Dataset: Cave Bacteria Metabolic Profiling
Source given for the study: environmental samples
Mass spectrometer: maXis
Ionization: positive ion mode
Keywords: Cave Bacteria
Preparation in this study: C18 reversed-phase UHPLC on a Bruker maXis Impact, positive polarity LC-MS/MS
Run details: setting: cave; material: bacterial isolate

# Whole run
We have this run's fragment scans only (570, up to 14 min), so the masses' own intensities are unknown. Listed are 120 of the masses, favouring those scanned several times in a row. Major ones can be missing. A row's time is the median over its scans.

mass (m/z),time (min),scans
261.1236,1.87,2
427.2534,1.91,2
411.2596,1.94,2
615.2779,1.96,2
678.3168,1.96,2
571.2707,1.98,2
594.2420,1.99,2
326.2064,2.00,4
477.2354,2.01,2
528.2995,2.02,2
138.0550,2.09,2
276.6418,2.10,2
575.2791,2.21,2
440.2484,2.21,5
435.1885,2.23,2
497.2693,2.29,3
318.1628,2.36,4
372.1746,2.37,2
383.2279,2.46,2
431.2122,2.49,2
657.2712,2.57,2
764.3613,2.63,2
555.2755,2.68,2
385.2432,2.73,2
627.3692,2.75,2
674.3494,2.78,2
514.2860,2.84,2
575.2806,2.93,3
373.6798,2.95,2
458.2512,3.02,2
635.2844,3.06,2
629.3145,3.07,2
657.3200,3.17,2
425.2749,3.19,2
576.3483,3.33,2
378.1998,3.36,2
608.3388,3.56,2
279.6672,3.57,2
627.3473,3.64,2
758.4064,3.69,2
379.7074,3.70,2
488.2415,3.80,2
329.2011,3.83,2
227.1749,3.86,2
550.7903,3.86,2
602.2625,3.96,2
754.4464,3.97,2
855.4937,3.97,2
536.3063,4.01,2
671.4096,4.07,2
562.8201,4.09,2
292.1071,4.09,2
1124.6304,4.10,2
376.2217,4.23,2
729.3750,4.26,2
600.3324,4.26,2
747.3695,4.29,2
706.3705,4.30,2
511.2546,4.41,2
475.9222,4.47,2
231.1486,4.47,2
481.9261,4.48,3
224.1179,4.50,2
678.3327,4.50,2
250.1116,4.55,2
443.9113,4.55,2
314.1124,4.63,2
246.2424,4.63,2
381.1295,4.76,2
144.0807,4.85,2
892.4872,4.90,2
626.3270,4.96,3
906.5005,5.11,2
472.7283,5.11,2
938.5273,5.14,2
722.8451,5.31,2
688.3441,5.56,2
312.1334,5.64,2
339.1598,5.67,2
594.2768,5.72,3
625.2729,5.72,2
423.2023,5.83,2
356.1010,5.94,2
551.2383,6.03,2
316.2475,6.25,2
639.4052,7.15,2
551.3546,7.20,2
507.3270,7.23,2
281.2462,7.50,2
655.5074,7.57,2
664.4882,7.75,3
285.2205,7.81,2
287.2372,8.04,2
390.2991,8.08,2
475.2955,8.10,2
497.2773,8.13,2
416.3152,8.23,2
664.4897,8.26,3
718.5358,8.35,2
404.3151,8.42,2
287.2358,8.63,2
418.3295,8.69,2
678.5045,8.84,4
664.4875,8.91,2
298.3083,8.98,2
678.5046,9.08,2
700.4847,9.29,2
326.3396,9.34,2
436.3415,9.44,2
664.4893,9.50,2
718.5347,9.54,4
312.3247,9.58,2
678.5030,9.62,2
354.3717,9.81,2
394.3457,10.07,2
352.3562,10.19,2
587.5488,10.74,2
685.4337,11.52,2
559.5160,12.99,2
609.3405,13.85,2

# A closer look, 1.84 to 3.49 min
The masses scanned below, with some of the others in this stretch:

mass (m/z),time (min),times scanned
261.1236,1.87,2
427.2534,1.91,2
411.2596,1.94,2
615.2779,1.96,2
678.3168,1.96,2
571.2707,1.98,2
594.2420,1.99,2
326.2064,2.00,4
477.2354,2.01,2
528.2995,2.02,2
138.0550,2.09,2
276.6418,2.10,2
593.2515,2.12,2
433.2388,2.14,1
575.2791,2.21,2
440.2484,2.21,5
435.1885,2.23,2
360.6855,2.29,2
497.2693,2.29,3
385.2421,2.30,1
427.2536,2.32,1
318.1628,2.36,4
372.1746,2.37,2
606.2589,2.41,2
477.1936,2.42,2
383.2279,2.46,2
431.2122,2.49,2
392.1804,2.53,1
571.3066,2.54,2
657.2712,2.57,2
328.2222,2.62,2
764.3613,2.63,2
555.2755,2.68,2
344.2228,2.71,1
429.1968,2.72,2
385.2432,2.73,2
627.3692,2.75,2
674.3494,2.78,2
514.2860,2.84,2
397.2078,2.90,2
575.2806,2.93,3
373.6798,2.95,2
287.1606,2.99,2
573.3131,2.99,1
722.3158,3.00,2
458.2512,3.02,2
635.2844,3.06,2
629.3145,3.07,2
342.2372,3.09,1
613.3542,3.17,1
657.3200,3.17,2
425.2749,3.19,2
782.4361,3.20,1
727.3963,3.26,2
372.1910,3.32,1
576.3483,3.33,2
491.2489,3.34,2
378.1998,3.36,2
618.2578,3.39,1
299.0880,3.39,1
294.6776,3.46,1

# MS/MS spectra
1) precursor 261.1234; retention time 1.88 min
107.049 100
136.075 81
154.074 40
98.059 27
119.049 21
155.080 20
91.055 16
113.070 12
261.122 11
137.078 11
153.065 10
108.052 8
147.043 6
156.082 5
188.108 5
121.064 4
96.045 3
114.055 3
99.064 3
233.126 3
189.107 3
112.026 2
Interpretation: Level 2: cyclo(tyrosyl-prolyl) | C14H16N2O3 | [M+H]+ | Oc1ccc(CC2NC(=O)C3CCCN3C2=O)cc1. Compound class: Organic acids and derivatives / Carboxylic acids and derivatives.
Peak formulas, by exact mass:
- 261.122 C14H17N2O3+ precursor
- 233.126 C13H17N2O2+ (CO lost)
- 188.108 C12H14NO+ (C2H3NO2 lost)
- 153.065 C7H9N2O2+ (piece *C1NC(=O)C2CCCN2C1=O)
- 147.043 C9H7O2+
- 136.075 C8H10NO+ tyrosine immonium
- 121.064 C8H9O+
- 119.049 C8H7O+
- 114.055 C5H8NO2+
- 113.070 C5H9N2O+
- 107.049 C7H7O+ hydroxybenzyl
- 98.059 C5H8NO+
- 96.045 C5H6NO+
- 91.055 C7H7+ benzyl/tropylium

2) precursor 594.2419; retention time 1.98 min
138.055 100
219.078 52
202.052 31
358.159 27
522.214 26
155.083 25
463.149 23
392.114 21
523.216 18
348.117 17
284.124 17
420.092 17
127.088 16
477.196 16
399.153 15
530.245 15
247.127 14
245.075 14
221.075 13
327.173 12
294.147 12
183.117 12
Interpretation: C23H40N5O11S+; most likely C23H39N5O11S as [M+H]+. No structure assigned. A better scan would help confirm this. Confidence 0.89.
Peak formulas, by exact mass:
- 420.092 C16H22NO10S+
- 392.114 C14H22N3O8S+
- 183.117 C14H15+
- 155.083 C7H11N2O2+
- 138.055 C7H8NO2+
- 127.088 C6H11N2O+

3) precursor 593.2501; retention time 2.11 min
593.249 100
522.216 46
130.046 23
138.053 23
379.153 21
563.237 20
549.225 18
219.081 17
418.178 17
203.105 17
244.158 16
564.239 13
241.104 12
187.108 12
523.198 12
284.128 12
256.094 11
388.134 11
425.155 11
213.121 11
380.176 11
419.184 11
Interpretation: Best ion formula, uncertain: C24H38N6NaO10+. Another ion of the same compound would help confirm this. Confidence 0.51.
Peak formulas, by exact mass:
- 593.249 C24H38N6NaO10+ precursor
- 244.158 C13H18N5+
- 130.046 C3H9NNaO3+

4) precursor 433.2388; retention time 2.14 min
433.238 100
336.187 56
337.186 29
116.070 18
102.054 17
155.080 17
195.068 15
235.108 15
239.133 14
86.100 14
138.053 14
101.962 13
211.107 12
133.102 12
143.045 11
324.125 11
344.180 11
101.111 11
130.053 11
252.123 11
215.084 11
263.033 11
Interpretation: Fragments with one fitting formula: 116.070 C5H10NO2+, 102.054 C4H8NO2+.

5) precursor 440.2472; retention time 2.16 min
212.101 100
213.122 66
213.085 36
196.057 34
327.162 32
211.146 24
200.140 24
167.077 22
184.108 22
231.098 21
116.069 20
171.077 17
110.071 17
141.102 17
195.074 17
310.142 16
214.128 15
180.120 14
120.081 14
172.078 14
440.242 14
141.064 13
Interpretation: C20H34N5O6+; most likely C20H33N5O6 as [M+H]+. No structure assigned. Confidence 0.92.
Peak formulas, by exact mass:
- 231.098 C9H15N2O5+
- 211.146 C11H19N2O2+
- 200.140 C9H18N3O2+
- 196.057 C4H10N3O6+
- 184.108 C8H14N3O2+
- 171.077 C7H11N2O3+
- 141.102 C7H13N2O+
- 120.081 C8H10N+
- 110.071 C5H8N3+
Candidates for C20H33N5O6 [M+H]+, with the chance of each:
- CCC(C)C(N)C(=O)N1CCCC1C(=O)NC(CC(N)=O)C(=O)N1CCCC1C(=O)O (in silico): 7%
- CC(C)CC(N)C(=O)N1CCCC1C(=O)NC(CC(N)=O)C(=O)N1CCCC1C(=O)O (in silico): 5%
- other: 88%

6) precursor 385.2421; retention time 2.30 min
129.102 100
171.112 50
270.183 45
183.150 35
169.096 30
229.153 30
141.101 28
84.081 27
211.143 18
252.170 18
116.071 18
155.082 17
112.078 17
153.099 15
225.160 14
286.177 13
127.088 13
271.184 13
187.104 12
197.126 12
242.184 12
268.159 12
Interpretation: C18H33N4O5+; most likely C18H32N4O5 as [M+H]+. No structure assigned. Confidence 0.86. Class: Polypeptides. A better scan would help confirm this.
Peak formulas, by exact mass:
- 286.177 C13H24N3O4+ (C5H9NO lost)
- 270.183 C13H24N3O3+
- 252.170 C13H22N3O2+
- 242.184 C12H24N3O2+
- 229.153 C11H21N2O3+
- 225.160 C12H21N2O2+
- 211.143 C11H19N2O2+
- 197.126 C5H17N4O4+
- 183.150 C10H19N2O+
- 171.112 C8H15N2O2+
- 169.096 C8H13N2O2+
- 155.082 C7H11N2O2+
- 141.101 C7H13N2O+
- 129.102 C6H13N2O+
- 127.088 C6H11N2O+
- 116.071 C5H10NO2+
- 84.081 C5H10N+
Candidates for C18H32N4O5 [M+H]+, with the chance of each:
- CC(C)CC(NC(=O)C1CCCN1C(=O)C(N)C(C)C)C(=O)NCC(=O)O (in silico): 14%
- CCC(C)C(NC(=O)C1CCCN1C(=O)C(N)C(C)C)C(=O)NCC(=O)O (in silico): 4%
- other: 82%

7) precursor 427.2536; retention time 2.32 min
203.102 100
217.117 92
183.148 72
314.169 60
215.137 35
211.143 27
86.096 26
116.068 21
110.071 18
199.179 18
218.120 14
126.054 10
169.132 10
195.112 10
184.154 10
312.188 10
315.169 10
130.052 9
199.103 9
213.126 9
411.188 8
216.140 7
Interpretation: C20H35N4O6+; most likely C20H34N4O6 as [M+H]+. No structure assigned. Confidence 0.92.
Peak formulas, by exact mass:
- 314.169 C14H24N3O5+
- 217.117 C9H17N2O4+
- 215.137 C10H19N2O3+
- 213.126 C15H17O+
- 211.143 C11H19N2O2+
- 203.102 C8H15N2O4+
- 199.179 C11H23N2O+
- 199.103 C4H15N4O5+
- 195.112 C10H15N2O2+
- 183.148 C10H19N2O+
- 169.132 C9H17N2O+
- 110.071 C5H8N3+
- 86.096 C5H12N+

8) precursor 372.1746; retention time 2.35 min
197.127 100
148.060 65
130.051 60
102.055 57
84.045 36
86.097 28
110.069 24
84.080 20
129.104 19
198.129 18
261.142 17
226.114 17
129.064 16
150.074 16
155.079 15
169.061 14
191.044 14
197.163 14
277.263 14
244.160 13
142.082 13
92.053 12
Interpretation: Fragments with one fitting formula: 102.055 C4H8NO2+, 86.097 C5H12N+, 84.080 C5H10N+, 84.045 C4H6NO+. Commonly read as 86.097 (leucine or isoleucine immonium), 84.080 (lysine or pipecolate immonium), 84.045 (glutamate or glutamine fragment), though other structures fit.

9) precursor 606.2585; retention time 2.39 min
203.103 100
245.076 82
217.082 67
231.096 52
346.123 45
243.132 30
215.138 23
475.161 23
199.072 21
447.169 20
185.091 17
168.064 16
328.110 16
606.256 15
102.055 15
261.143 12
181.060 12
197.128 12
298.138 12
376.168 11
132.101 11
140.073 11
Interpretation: C24H40N5O13+; most likely C24H39N5O13 as [M+H]+. No structure assigned. A better scan would help confirm this. Confidence 0.92.
Peak formulas, by exact mass:
- 606.256 C24H40N5O13+ precursor
- 475.161 C19H27N2O12+
- 261.143 C11H21N2O5+
- 245.076 C9H13N2O6+
- 217.082 C8H13N2O5+
- 203.103 C8H15N2O4+
- 199.072 C8H11N2O4+
- 197.128 C10H17N2O2+
- 185.091 C8H13N2O3+
- 181.060 C8H9N2O3+
- 140.073 C7H10NO2+
- 102.055 C4H8NO2+

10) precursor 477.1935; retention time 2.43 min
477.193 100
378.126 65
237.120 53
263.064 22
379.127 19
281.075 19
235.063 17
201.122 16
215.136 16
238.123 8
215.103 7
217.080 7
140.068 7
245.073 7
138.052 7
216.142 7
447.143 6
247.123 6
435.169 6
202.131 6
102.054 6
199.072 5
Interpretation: C20H30N4NaO8+; most likely C20H30N4O8 as [M+Na]+. No structure assigned. Confidence 0.89. Class: Polypeptides.
Peak formulas, by exact mass:
- 477.193 C20H30N4NaO8+ precursor
- 215.136 C8H20N2NaO3+
- 202.131 C10H17N3Na+
Candidates for C20H30N4O8 [M+Na]+, with the chance of each:
- CC(C)C(NC(=O)C1CCCN1C(=O)C(CCC(=O)O)NC(=O)C1CCC(=O)N1)C(=O)O (in silico): 21%
- other: 79%

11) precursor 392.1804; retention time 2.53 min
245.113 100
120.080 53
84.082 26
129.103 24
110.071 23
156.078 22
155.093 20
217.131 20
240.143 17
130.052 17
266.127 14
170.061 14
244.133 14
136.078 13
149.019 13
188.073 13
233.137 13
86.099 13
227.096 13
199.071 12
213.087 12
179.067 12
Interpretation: Tentative formulas, best first: C19H26N3O6+ 0.21. Fragments with one fitting formula: 84.082 C5H10N+. Commonly read as 84.082 (lysine or pipecolate immonium), though other structures fit.

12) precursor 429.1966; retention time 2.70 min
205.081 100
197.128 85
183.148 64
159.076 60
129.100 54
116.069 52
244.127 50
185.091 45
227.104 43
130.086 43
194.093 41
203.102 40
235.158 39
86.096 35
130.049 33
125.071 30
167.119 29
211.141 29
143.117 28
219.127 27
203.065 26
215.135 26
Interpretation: Fragments with one fitting formula: 116.069 C5H10NO2+, 86.096 C5H12N+. Commonly read as 86.096 (leucine or isoleucine immonium), though other structures fit.

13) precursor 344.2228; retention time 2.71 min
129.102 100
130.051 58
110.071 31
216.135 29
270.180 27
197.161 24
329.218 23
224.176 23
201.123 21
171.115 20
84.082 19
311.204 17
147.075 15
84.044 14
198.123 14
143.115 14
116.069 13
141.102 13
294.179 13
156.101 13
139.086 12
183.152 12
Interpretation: Fragments with one fitting formula: 147.075 C5H11N2O3+, 116.069 C5H10NO2+, 84.082 C5H10N+. Commonly read as 84.082 (lysine or pipecolate immonium), though other structures fit.

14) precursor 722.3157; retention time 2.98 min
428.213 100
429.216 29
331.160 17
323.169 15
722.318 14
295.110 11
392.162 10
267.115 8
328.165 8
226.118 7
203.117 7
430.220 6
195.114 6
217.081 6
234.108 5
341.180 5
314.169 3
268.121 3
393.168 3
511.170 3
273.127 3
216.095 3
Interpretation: C32H48N7O10S+; most likely C32H47N7O10S as [M+H]+. No structure assigned. Confidence 0.80.
Peak formulas, by exact mass:
- 722.318 C32H48N7O10S+ precursor
- 226.118 C10H16N3O3+
- 203.117 C12H15N2O+
- 195.114 C10H15N2O2+
Candidates for C32H47N7O10S [M+H]+, with the chance of each:
- CS(=O)CCC(N)C(=O)NC(Cc1ccccc1)C(=O)N1CCCC1C(=O)N1CCCC1C(=O)NC(CCC(N)=O)C(=O)NC(CO)C(=O)O (in silico): 20%
- other: 80%

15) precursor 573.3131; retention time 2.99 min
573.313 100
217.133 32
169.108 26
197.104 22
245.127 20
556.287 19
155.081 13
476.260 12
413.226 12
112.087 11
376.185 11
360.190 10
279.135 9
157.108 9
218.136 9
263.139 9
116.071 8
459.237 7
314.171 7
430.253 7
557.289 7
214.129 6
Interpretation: [M+H]+ of C27H40N8O6; a weak lead is NC(N)=NCCCC(N)C(=O)NCC(=O)N1CCCC1C(=O)NC(Cc1ccccc1)C(=O)N1CCCC1C(=O)O or something close to it. Confidence 0.50. Class: Polypeptides.
Peak formulas, by exact mass:
- 573.313 C27H41N8O6+ precursor
- 556.287 C27H38N7O6+ (NH3 lost)
- 476.260 C22H34N7O5+ (C5H7NO lost)
- 459.237 C22H31N6O5+
- 376.185 C19H26N3O5+
- 217.133 C13H17N2O+
- 214.129 C8H16N5O2+
- 169.108 C7H13N4O+
- 157.108 C6H13N4O+
- 155.081 C7H11N2O2+
- 116.071 C5H10NO2+
- 112.087 C5H10N3+
Candidates for C27H40N8O6 [M+H]+, with the chance of each:
- NC(N)=NCCCC(N)C(=O)NCC(=O)N1CCCC1C(=O)NC(Cc1ccccc1)C(=O)N1CCCC1C(=O)O: 10%
- other: 90%

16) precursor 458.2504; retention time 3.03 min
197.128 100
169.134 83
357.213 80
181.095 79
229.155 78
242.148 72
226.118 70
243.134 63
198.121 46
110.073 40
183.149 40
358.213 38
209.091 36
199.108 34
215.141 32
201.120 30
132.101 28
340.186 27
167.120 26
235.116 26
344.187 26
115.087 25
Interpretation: Fragments with one fitting formula: 115.087 C5H11N2O+.

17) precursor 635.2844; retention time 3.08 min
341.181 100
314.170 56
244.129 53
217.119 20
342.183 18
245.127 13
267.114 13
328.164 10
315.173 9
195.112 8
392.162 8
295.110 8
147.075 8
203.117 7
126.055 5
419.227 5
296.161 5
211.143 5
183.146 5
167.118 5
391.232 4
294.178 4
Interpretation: C29H43N6O8S+; most likely C29H42N6O8S as [M+H]+. No structure assigned. A better scan would help confirm this. Confidence 0.73.
Peak formulas, by exact mass:
- 244.129 C10H18N3O4+
- 203.117 C12H15N2O+
- 195.112 C10H15N2O2+
- 167.118 C9H15N2O+
- 126.055 C6H8NO2+

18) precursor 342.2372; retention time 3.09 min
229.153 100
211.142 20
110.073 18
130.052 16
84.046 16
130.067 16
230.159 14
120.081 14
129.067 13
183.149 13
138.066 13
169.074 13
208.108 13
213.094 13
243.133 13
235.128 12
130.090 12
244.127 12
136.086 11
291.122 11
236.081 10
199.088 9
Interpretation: [M+H]+ of C17H31N3O4; probably diprotin A, CCC(C)C(N)C(=O)N1CCCC1C(=O)NC(C(=O)O)C(C)CC or a near isomer. A better scan would help confirm this. Confidence 0.72.
Peak formulas, by exact mass:
- 244.127 C10H18N3O4+ (C7H14 lost)
- 243.133 C11H19N2O4+ (C6H13N lost)
- 229.153 C11H21N2O3+
- 211.142 C11H19N2O2+
- 183.149 C10H19N2O+
- 138.066 C6H8N3O+
- 136.086 C7H10N3+
- 130.052 C5H8NO3+
- 129.067 C5H9N2O2+
- 120.081 C8H10N+
- 84.046 C4H6NO+
Candidates for C17H31N3O4 [M+H]+, with the chance of each:
- diprotin A, CCC(C)C(N)C(=O)N1CCCC1C(=O)NC(C(=O)O)C(C)CC: 12%
- other: 88%

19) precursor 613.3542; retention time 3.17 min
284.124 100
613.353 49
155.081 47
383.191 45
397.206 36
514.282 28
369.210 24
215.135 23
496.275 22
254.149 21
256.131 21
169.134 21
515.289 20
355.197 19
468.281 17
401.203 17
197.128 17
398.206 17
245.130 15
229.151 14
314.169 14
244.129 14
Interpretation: C28H49N6O9+; most likely C28H48N6O9 as [M+H]+. No structure assigned. Confidence 0.90.
Peak formulas, by exact mass:
- 613.353 C28H49N6O9+ precursor
- 515.289 C27H39N4O6+
- 496.275 C23H38N5O7+
- 398.206 C17H28N5O6+
- 284.124 C12H18N3O5+
- 244.129 C10H18N3O4+
- 197.128 C10H17N2O2+
- 169.134 C9H17N2O+
- 155.081 C7H11N2O2+

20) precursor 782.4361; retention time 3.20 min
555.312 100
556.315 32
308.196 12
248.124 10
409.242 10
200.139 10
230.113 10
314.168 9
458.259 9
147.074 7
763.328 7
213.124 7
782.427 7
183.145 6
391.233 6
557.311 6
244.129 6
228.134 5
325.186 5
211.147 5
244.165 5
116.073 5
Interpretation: [M+H]+ of C35H59N9O11; a weak lead is CCC(C)C(NC(=O)C(N)CC(N)=O)C(=O)N1CCCC1C(=O)N1CCCC1C(=O)NC(CC(C)C)C(=O)NC(C(=O)NC(CCC(N)=O)C(=O)O)C(C)O or something close to it. Confidence 0.52. Class: Polypeptides.
Peak formulas, by exact mass:
- 213.124 C10H17N2O3+
Candidates for C35H59N9O11 [M+H]+, with the chance of each:
- CCC(C)C(NC(=O)C(N)CC(N)=O)C(=O)N1CCCC1C(=O)N1CCCC1C(=O)NC(CC(C)C)C(=O)NC(C(=O)NC(CCC(N)=O)C(=O)O)C(C)O: 25%
- other: 75%

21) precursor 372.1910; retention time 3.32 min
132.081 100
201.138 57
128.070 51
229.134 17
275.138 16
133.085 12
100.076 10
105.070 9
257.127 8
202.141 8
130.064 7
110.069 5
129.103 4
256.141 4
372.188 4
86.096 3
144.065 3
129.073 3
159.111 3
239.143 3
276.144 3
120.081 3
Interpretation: Best ion formula, uncertain: C20H26N3O4+. Confidence 0.65.
Peak formulas, by exact mass:
- 372.188 C20H26N3O4+ precursor
- 275.138 C15H19N2O3+ (C5H7NO lost)
- 257.127 C15H17N2O2+
- 229.134 C14H17N2O+
- 201.138 C13H17N2+
- 132.081 C9H10N+
- 130.064 C9H8N+
- 129.103 C6H13N2O+
- 128.070 C6H10NO2+
- 105.070 C8H9+
- 100.076 C5H10NO+

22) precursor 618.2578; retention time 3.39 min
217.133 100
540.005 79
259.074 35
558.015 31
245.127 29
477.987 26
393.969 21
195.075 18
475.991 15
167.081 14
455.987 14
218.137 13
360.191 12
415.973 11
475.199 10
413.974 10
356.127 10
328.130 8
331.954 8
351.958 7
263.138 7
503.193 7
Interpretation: C29H40N5O8S+; most likely C29H39N5O8S as [M+H]+. No structure assigned.

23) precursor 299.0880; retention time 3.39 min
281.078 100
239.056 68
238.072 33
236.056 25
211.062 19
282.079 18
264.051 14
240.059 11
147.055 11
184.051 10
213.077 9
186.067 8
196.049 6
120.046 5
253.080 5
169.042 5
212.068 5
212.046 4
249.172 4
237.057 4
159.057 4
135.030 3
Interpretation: Losses from the precursor: H2O to 281.078, H2O + NH3 to 264.051.

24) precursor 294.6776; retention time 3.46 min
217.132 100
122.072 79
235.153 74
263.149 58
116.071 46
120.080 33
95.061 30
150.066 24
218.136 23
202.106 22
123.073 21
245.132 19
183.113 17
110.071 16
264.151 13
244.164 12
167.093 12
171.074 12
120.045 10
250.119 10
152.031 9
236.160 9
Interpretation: Not annotated.

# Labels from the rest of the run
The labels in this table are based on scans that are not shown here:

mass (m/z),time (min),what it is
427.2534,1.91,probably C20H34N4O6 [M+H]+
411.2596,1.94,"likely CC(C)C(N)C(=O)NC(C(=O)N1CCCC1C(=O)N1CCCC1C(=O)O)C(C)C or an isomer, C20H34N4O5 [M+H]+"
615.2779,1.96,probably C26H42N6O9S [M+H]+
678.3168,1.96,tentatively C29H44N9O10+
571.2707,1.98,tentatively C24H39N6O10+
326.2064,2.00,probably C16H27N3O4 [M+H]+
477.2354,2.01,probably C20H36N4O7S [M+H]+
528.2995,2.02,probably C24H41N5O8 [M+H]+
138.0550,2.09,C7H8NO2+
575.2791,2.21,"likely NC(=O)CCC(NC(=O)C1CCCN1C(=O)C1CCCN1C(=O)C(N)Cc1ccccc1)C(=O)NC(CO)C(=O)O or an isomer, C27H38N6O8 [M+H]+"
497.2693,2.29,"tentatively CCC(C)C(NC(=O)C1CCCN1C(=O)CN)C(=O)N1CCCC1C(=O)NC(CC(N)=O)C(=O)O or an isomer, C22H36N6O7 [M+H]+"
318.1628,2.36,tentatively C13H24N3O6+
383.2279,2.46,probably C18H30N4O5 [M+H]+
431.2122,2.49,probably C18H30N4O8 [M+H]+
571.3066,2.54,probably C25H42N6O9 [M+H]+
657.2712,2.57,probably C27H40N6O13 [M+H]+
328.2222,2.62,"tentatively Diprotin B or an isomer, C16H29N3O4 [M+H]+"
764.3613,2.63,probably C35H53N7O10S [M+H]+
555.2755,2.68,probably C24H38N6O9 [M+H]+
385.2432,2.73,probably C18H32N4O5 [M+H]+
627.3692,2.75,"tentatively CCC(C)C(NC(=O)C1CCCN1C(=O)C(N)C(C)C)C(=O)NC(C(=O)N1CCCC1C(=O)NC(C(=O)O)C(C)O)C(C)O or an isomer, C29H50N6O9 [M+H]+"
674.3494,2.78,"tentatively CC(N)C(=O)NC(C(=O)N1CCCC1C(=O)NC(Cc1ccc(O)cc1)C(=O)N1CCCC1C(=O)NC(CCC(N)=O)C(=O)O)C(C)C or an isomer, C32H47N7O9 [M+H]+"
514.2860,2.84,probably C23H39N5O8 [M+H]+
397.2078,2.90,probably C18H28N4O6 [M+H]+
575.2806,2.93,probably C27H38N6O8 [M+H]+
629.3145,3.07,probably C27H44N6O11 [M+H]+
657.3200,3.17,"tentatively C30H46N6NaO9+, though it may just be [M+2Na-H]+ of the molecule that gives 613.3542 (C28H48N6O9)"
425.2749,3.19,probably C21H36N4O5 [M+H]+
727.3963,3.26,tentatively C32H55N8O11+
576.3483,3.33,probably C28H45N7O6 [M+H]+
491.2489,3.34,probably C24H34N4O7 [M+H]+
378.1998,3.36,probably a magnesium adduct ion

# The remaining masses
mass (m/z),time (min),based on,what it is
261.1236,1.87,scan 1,"putatively cyclo(tyrosyl-prolyl), C14H16N2O3 [M+H]+"
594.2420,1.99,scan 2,probably C23H39N5O11S [M+H]+
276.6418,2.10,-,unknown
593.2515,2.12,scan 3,tentatively C24H38N6NaO10+
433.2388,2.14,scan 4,unknown
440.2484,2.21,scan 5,probably C20H33N5O6 [M+H]+
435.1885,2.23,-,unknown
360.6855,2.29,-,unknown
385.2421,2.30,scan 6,probably C18H32N4O5 [M+H]+
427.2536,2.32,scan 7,probably C20H34N4O6 [M+H]+
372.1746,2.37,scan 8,unknown
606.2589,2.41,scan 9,probably C24H39N5O13 [M+H]+
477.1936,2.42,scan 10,probably C20H30N4O8 [M+Na]+
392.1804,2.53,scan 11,unknown
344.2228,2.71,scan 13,unknown
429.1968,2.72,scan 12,unknown
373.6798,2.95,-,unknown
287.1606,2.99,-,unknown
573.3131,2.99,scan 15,"tentatively NC(N)=NCCCC(N)C(=O)NCC(=O)N1CCCC1C(=O)NC(Cc1ccccc1)C(=O)N1CCCC1C(=O)O or an isomer, C27H40N8O6 [M+H]+"
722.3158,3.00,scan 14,probably C32H47N7O10S [M+H]+
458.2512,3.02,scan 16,unknown
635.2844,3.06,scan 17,probably C29H42N6O8S [M+H]+
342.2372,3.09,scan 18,"likely diprotin A or an isomer, C17H31N3O4 [M+H]+"
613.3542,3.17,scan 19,probably C28H48N6O9 [M+H]+
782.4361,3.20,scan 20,"tentatively CCC(C)C(NC(=O)C(N)CC(N)=O)C(=O)N1CCCC1C(=O)N1CCCC1C(=O)NC(CC(C)C)C(=O)NC(C(=O)NC(CCC(N)=O)C(=O)O)C(C)O or an isomer, C35H59N9O11 [M+H]+"
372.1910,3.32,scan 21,tentatively C20H26N3O4+
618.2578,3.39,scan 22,probably C29H39N5O8S [M+H]+
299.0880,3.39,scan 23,unknown
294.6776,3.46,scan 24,unknown